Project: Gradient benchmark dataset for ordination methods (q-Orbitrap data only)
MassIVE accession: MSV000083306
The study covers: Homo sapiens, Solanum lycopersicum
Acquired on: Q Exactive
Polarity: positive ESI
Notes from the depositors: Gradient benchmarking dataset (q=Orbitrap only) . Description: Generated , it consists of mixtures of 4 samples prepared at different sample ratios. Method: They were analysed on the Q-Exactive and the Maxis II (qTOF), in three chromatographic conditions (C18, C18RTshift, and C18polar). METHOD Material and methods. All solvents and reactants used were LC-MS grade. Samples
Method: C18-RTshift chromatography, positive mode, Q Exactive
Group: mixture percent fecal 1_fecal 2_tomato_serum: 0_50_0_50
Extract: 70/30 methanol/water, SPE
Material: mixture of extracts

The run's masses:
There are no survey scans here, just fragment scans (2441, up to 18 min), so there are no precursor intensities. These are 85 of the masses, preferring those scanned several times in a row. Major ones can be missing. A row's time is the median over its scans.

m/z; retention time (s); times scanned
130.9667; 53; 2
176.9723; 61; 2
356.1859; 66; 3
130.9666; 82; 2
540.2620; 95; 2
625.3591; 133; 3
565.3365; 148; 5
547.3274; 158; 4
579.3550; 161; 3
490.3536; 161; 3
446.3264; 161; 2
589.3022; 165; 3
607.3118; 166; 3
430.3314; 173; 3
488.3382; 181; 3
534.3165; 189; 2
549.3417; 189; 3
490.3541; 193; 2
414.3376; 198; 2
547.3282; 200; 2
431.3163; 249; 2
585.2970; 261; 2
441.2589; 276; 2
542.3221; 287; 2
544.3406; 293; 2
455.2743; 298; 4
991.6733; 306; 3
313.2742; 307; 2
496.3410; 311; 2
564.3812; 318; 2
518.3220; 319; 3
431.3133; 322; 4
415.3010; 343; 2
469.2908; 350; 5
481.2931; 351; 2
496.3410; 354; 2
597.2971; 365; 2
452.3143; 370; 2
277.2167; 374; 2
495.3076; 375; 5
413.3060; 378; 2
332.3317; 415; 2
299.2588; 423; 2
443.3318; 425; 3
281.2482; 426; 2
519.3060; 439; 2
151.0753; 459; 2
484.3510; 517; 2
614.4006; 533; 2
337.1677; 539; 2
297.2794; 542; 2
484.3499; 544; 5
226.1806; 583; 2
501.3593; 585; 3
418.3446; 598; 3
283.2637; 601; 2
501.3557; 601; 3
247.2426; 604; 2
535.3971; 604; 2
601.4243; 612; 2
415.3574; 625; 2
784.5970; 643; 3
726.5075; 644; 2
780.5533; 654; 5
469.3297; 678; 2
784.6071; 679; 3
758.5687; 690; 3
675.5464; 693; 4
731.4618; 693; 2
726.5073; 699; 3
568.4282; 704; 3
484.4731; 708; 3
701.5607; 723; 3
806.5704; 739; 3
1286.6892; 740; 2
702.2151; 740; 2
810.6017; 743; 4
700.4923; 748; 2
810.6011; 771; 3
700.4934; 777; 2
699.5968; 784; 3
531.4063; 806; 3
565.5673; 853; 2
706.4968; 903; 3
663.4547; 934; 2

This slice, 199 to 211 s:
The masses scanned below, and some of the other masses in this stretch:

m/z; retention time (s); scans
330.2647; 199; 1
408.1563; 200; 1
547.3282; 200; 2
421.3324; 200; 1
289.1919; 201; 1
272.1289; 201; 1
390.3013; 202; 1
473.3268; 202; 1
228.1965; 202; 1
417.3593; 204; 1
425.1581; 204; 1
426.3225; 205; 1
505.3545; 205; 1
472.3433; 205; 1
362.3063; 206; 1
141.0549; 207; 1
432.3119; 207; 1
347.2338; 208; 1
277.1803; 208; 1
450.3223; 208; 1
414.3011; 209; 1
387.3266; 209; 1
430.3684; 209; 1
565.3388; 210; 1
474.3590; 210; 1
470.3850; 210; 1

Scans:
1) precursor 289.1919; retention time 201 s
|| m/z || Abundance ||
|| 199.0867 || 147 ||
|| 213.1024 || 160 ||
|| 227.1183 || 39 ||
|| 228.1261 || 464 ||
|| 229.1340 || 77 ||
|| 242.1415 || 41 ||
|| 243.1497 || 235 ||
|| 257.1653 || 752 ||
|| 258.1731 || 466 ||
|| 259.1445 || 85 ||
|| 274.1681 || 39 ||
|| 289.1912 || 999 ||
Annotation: Neutral losses: CH4O to 257.1653, C2H6O to 243.1497. Assigned ions: 259.1445 C15H19N2O2+, 257.1653 C16H21N2O+, 243.1497 C15H19N2O+. Tentative composition C17H25N2O2+. Estimated probability 0.79.

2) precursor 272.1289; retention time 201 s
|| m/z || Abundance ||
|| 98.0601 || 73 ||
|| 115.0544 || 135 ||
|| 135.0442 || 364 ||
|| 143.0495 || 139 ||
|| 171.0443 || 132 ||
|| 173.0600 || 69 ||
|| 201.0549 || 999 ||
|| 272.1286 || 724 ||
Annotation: Losses: C4H9N (pyrrolidine) to 201.0549. Neutral formula C16H17NO3 ([M+H]+); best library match Piperyline, SMILES O=C(C=CC=Cc1ccc2c(c1)OCO2)N1CCCC1. Belongs to Organoheterocyclic compounds > Benzodioxoles.

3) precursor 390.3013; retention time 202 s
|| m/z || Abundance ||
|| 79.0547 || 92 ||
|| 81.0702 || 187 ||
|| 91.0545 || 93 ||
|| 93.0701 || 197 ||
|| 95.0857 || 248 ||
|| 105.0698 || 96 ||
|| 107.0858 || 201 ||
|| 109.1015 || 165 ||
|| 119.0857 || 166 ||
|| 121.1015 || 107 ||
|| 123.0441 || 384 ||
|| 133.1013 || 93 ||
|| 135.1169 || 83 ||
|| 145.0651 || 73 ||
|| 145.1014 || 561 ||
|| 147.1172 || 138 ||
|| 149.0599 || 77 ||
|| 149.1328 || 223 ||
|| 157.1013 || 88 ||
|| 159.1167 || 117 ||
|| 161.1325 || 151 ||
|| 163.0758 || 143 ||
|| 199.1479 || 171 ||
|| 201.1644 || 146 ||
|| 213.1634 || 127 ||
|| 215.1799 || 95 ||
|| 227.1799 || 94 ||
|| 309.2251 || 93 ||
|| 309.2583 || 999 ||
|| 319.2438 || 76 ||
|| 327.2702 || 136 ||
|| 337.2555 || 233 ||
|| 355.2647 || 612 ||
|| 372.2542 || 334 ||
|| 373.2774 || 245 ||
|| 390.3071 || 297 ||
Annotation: Fragment formulas: 355.2647 C24H35O2+, 309.2583 C23H33+, 145.1014 C11H13+, 123.0441 C7H7O2+. Composition C24H40NO3+; not identified further. Estimated probability 0.98. Likely class: Steroids and steroid derivatives.
Ranked candidates:
  CC(CCC(=O)O)C1CCC2C3=CCC4CCCCC4(C)C3CC(=O)C21C as [M+NH4]+ (in silico) (0.07)
  CC(CCC(=O)O)C1CCC2C3CCC4CC(N)CCC4(C)C3CC(=O)C12C as [M+H]+ (in silico) (0.03)
  something else (0.90)

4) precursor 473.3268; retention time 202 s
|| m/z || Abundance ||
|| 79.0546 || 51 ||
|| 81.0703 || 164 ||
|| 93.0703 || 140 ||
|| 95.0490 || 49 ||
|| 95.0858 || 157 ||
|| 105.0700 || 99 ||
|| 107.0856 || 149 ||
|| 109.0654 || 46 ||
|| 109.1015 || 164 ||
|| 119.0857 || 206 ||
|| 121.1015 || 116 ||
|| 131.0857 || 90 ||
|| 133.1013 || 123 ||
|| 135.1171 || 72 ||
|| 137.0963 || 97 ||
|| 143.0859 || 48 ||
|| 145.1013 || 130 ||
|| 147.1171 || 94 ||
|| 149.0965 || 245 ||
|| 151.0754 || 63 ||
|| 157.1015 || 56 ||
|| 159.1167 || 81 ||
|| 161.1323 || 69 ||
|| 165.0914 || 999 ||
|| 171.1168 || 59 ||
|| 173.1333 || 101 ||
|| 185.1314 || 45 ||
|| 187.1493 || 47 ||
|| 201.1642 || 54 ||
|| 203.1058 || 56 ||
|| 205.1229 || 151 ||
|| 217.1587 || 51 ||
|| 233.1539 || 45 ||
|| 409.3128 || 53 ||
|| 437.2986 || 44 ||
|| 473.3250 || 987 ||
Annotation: Fragments: 165.0914 C10H13O2+, 149.0965 C10H13O+, 119.0857 C9H11+, 81.0703 C6H9+. Composition C29H45O5+; not identified further. Estimated probability 0.96.
Ranked candidates for C29H44O5 [M+H]+:
  COc1cc(C)c(OC)c(CC=C(C)CC(O)CC2(C)CC3C(O)C4OC4CC2(C)C3(C)C)c1 (0.34)
  COc1cc(C)c(OC)c(CC=C(C)CC(=O)C=C(C)CCCC(C)C(=O)CCC(C)(C)O)c1 (0.04)
  COc1cc(C)c(OC)c(CC=C(C)CC(=O)C=C(C)CCC=C(C)CCC(O)C(C)(C)O)c1 (0.03)
  CC(=CCCC(C)=CCCC(C)(O)CCC1=C(C)C(=O)C(C)=C(C)C1=O)CCC=C(CO)CO (0.03)
  something else (0.56)

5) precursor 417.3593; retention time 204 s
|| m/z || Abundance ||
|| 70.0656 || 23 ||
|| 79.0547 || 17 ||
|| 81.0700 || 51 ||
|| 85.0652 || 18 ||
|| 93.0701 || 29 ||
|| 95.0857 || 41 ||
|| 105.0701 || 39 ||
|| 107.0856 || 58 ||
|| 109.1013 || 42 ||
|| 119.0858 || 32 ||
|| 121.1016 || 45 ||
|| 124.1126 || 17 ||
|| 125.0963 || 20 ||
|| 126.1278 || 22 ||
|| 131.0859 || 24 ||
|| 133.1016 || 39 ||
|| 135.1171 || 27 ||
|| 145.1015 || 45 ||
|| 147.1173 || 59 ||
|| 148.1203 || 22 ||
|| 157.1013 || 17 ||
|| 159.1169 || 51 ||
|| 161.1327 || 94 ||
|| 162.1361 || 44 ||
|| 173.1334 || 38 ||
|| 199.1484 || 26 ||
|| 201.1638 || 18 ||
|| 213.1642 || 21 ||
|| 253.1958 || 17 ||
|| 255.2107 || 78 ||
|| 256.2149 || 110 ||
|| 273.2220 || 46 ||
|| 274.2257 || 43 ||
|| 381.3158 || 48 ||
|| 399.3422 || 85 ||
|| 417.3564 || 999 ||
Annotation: Fragments with one fitting formula: 161.1327 C12H17+, 159.1169 C12H15+, 147.1173 C11H15+, 107.0856 C8H11+, 81.0700 C6H9+.

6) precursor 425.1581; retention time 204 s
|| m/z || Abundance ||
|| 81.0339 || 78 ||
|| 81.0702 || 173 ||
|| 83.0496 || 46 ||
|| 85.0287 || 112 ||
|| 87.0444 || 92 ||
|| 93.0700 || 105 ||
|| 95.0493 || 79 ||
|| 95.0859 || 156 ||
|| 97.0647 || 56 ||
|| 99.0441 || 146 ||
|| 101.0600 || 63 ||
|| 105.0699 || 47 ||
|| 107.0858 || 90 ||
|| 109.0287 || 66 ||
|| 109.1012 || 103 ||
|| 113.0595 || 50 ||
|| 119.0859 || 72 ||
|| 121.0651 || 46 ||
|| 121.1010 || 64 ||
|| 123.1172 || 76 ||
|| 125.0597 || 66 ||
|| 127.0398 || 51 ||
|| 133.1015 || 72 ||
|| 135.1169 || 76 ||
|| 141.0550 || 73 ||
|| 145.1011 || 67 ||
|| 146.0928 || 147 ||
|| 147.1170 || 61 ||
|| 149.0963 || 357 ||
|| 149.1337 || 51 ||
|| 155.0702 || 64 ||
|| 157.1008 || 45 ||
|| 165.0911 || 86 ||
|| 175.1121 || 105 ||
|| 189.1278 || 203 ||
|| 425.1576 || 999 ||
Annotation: Fragments with one fitting formula: 149.0963 C10H13O+, 146.0928 C5H12N3O2+, 99.0441 C5H7O2+, 95.0859 C7H11+, 81.0702 C6H9+. Candidate ion formulas, none certain: C22H26NaO7+ 0.41. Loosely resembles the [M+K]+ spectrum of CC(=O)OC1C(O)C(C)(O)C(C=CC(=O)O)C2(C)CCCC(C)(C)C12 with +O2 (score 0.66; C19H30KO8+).

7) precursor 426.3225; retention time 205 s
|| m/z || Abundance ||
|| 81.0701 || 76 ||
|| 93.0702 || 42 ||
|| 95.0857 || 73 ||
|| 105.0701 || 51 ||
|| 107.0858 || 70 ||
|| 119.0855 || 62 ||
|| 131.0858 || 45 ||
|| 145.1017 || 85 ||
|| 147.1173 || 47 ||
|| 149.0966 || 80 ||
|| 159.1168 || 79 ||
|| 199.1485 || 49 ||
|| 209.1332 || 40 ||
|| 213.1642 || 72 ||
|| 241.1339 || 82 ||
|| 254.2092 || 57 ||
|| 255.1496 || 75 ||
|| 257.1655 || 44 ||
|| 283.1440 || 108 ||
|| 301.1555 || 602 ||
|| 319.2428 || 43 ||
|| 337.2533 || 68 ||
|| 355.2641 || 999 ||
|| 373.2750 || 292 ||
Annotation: Assigned product ions: 373.2750 C24H37O3+, 355.2641 C24H35O2+. C24H44NO5+; most likely C24H40O5 as [M+NH4]+. No structure assigned. Estimated probability 0.95. Likely class: Steroids and steroid derivatives.
Ranked candidates for C24H40O5 [M+NH4]+:
  Muricholic acid, CC(CCC(=O)O)C1CCC2C3C(O)C(O)C4CC(O)CCC4(C)C3CCC12C (0.08)
  CC(CCC(=O)O)C1CCC2C3C(O)CC4CC(O)CCC4(C)C3C(O)CC12C (0.07)
  CC(CCC(=O)O)C1C(O)CC2C3C(O)CC4CCCCC4(C)C3CC(O)C21C (0.05)
  6a,12a-Dihydroxylithocholic acid, CC(CCC(=O)O)C1CCC2C3CC(O)C4CC(O)CCC4(C)C3CC(O)C12C (0.04)
  avicholic acid, CC(CCC(=O)O)C1C(O)CC2C3C(O)CC4CC(O)CCC4(C)C3CCC21C (0.04)
  something else (0.72)

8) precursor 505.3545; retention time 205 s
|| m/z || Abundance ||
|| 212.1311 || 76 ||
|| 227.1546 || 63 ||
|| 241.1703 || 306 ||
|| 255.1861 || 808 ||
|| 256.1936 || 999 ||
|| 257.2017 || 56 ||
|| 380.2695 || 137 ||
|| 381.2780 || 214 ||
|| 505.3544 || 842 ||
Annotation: Candidate ion formulas, none certain: C31H45N4O2+ 0.19.

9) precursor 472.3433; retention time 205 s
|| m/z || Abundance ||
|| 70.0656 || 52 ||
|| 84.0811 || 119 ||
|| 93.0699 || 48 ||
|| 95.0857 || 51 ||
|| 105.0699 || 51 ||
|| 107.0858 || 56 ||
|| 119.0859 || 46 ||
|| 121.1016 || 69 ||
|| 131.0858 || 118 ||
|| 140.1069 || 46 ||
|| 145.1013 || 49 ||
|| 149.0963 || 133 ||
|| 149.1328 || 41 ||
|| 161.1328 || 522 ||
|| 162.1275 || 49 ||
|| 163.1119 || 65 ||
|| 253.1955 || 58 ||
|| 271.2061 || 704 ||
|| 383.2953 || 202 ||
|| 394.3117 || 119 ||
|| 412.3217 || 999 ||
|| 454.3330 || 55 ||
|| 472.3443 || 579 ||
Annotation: Fragment formulas: 412.3217 C27H42NO2+, 271.2061 C19H27O+. Composition C29H46NO4+; not identified further. Estimated probability 1.00. Likely class: Steroids and steroid derivatives.

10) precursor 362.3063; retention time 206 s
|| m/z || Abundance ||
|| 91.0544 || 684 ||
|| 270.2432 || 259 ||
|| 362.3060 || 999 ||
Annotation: Peaks explained: 270.2432 C16H32NO2+, 91.0544 C7H7+. Composition C23H40NO2+; not identified further. Estimated probability 0.99.

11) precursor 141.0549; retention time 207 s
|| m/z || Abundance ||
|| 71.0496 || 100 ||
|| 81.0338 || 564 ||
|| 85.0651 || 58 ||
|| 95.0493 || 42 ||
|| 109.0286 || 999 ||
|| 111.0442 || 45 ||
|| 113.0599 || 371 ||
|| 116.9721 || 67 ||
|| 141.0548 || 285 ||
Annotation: Composition C7H9O3+; not identified further. May be an in-source fragment. Estimated probability 1.00.

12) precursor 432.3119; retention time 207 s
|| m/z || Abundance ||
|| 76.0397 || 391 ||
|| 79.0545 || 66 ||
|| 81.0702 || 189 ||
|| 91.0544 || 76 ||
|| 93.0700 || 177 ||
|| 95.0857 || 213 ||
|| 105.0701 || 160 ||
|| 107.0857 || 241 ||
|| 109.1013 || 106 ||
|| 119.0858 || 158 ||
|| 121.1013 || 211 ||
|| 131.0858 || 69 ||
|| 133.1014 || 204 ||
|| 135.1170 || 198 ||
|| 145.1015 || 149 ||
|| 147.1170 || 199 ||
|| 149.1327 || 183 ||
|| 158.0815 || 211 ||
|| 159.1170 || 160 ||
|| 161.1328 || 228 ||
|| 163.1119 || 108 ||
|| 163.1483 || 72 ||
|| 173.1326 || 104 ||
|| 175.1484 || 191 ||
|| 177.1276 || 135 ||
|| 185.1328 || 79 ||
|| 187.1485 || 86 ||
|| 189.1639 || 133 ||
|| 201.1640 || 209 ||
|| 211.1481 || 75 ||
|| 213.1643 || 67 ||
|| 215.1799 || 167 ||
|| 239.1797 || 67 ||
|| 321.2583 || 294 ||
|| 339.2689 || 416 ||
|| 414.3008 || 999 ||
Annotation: Assigned product ions: 414.3008 C26H40NO3+, 339.2689 C24H35O+, 321.2583 C24H33+, 161.1328 C12H17+, 107.0857 C8H11+, 76.0397 C2H6NO2+. Level 2: Glycoursodeoxycholic acid | C26H43NO5 | [M+H-H2O]+ | CC(CCC(=O)NCC(=O)O)C1CCC2C3C(O)CC4CC(O)CCC4(C)C3CCC12C. Class: Lipids and lipid-like molecules > Steroids and steroid derivatives.

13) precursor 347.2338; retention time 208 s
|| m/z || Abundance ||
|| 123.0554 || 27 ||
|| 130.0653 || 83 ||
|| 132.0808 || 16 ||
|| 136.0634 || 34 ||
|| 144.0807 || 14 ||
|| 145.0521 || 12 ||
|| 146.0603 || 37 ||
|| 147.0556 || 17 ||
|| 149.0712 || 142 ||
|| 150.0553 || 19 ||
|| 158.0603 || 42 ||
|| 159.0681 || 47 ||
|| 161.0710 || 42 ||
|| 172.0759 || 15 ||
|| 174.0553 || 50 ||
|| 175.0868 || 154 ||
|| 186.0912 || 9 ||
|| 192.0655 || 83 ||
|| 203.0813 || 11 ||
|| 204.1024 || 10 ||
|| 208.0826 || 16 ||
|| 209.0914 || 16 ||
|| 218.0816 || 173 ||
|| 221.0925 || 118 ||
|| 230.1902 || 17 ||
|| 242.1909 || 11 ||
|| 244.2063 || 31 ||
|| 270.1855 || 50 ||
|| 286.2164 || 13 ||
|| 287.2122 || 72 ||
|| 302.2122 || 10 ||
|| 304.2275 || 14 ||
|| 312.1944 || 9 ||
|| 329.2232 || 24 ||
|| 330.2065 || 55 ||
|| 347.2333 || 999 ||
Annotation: Peaks explained: 221.0925 C11H13N2O3+, 218.0816 C12H12NO3+, 192.0655 C10H10NO3+, 175.0868 C10H11N2O+, 149.0712 C8H9N2O+, 130.0653 C9H8N+. C20H31N2O3+; most likely C20H30N2O3 as [M+H]+. No structure assigned. Estimated probability 0.90.

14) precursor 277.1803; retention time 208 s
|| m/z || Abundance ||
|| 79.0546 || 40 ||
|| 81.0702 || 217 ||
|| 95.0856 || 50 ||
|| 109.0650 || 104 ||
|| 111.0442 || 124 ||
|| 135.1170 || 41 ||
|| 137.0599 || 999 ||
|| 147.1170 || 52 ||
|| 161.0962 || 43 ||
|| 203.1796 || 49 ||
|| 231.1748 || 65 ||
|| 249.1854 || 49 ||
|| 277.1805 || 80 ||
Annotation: Assigned product ions: 231.1748 C16H23O+, 147.1170 C11H15+, 137.0599 C8H9O2+, 111.0442 C6H7O2+, 109.0650 C7H9O+, 81.0702 C6H9+. Composition C17H25O3+; not identified further. Estimated probability 1.00.

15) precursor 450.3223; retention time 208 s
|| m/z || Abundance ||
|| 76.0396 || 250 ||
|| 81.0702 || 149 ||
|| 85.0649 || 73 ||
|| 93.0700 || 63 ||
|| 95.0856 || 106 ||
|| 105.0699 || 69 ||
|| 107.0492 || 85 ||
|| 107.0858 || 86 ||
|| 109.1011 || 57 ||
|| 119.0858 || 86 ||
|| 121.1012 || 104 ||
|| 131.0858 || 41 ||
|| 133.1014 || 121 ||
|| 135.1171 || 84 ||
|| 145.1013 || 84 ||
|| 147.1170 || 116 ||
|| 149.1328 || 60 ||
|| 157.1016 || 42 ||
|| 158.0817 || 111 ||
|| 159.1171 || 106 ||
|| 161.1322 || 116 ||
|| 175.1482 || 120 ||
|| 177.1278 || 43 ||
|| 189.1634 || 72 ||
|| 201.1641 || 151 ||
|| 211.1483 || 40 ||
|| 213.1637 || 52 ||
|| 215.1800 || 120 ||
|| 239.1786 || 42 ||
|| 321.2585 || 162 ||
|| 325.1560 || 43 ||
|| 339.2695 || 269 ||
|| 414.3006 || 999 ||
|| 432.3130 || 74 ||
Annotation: Comes out with scan 12, and the two masses fit one molecule, C26H43NO5, as [M+H-H2O]+ there and [M+H]+ here. Losses: H4O2 (two waters) to 414.3006. C26H43NO5, seen as [M+H]+. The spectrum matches Glycoursodeoxycholic acid, CC(CCC(=O)NCC(=O)O)C1CCC2C3C(O)CC4CC(O)CCC4(C)C3CCC12C (MSI level 2). Alternative with the same formula: glycodeoxycholic acid (CC(CCC(=O)NCC(=O)O)C1CCC2C3CCC4CC(O)CCC4(C)C3CC(O)C12C). Belongs to Lipids and lipid-like molecules / Steroids and steroid derivatives.

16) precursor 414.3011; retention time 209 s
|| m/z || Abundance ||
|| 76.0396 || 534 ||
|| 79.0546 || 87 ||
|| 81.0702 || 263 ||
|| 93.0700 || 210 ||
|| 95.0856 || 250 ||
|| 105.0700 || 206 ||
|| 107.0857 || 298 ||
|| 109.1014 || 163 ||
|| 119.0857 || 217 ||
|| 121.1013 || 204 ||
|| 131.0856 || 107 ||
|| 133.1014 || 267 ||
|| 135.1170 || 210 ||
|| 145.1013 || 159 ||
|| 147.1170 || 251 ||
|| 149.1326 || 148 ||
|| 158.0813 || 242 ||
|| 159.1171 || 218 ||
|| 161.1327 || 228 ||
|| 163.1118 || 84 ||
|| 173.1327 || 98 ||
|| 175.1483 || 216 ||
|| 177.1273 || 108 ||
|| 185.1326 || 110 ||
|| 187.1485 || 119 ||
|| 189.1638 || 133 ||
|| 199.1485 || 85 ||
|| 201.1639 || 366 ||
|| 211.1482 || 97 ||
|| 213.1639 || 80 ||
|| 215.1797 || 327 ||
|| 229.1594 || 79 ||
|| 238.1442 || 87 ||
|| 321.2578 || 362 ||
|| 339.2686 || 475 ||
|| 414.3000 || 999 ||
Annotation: Appears at about the same time as scan 12, and the two masses fit one molecule, C26H43NO5, as [M+H-H2O]+ there and [M+H-2H2O]+ here. The ion is then C26H40NO3+.

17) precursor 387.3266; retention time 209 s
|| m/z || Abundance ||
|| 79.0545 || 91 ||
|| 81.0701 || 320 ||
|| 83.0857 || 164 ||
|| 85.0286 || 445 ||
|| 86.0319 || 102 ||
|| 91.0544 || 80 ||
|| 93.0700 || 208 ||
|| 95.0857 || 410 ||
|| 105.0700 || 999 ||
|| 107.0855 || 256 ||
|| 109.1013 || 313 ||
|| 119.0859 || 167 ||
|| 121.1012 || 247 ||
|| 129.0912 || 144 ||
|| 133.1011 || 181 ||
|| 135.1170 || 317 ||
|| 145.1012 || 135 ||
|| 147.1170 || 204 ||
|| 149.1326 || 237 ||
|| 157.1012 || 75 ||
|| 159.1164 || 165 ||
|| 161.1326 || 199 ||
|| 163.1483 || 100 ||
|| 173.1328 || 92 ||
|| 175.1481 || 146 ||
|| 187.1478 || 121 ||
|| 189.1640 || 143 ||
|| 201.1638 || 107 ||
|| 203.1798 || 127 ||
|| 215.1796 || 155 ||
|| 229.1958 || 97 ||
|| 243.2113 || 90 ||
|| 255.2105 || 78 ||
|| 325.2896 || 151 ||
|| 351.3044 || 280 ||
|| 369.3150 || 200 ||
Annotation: Assigned ions: 135.1170 C10H15+, 109.1013 C8H13+, 105.0700 C8H9+, 95.0857 C7H11+, 85.0286 C4H5O2+, 81.0701 C6H9+. Composition C26H43O2+; not identified further. Estimated probability 0.99.

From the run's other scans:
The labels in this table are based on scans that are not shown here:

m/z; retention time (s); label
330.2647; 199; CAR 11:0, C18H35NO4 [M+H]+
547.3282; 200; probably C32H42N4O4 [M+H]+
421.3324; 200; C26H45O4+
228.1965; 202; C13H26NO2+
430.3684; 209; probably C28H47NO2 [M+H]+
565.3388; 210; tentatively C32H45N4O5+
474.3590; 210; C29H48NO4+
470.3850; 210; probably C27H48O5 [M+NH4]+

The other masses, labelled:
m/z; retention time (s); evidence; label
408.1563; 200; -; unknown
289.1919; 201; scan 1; tentatively C17H25N2O2+
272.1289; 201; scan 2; putatively Piperyline, C16H17NO3 [M+H]+
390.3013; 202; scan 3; C24H40NO3+
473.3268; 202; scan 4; C29H45O5+
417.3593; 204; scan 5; unknown
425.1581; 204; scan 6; unknown
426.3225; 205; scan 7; probably C24H40O5 [M+NH4]+
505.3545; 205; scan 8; unknown
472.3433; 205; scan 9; C29H46NO4+
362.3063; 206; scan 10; C23H40NO2+
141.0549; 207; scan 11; C7H9O3+
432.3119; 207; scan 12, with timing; probably [M+H-H2O]+ of the molecule that gives 450.3223 (putatively Glycoursodeoxycholic acid or an isomer)
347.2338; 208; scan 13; probably C20H30N2O3 [M+H]+
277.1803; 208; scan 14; C17H25O3+
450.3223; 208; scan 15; putatively Glycoursodeoxycholic acid or an isomer, C26H43NO5 [M+H]+
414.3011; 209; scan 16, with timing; probably [M+H-2H2O]+ of the molecule that gives 450.3223 (putatively Glycoursodeoxycholic acid or an isomer)
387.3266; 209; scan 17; C26H43O2+

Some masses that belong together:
- At 208 s, 3 masses probably come from one molecule, putatively Glycoursodeoxycholic acid or an isomer (C26H43NO5): 450.3223 [M+H]+, 432.3119 [M+H-H2O]+ and 414.3011 [M+H-2H2O]+.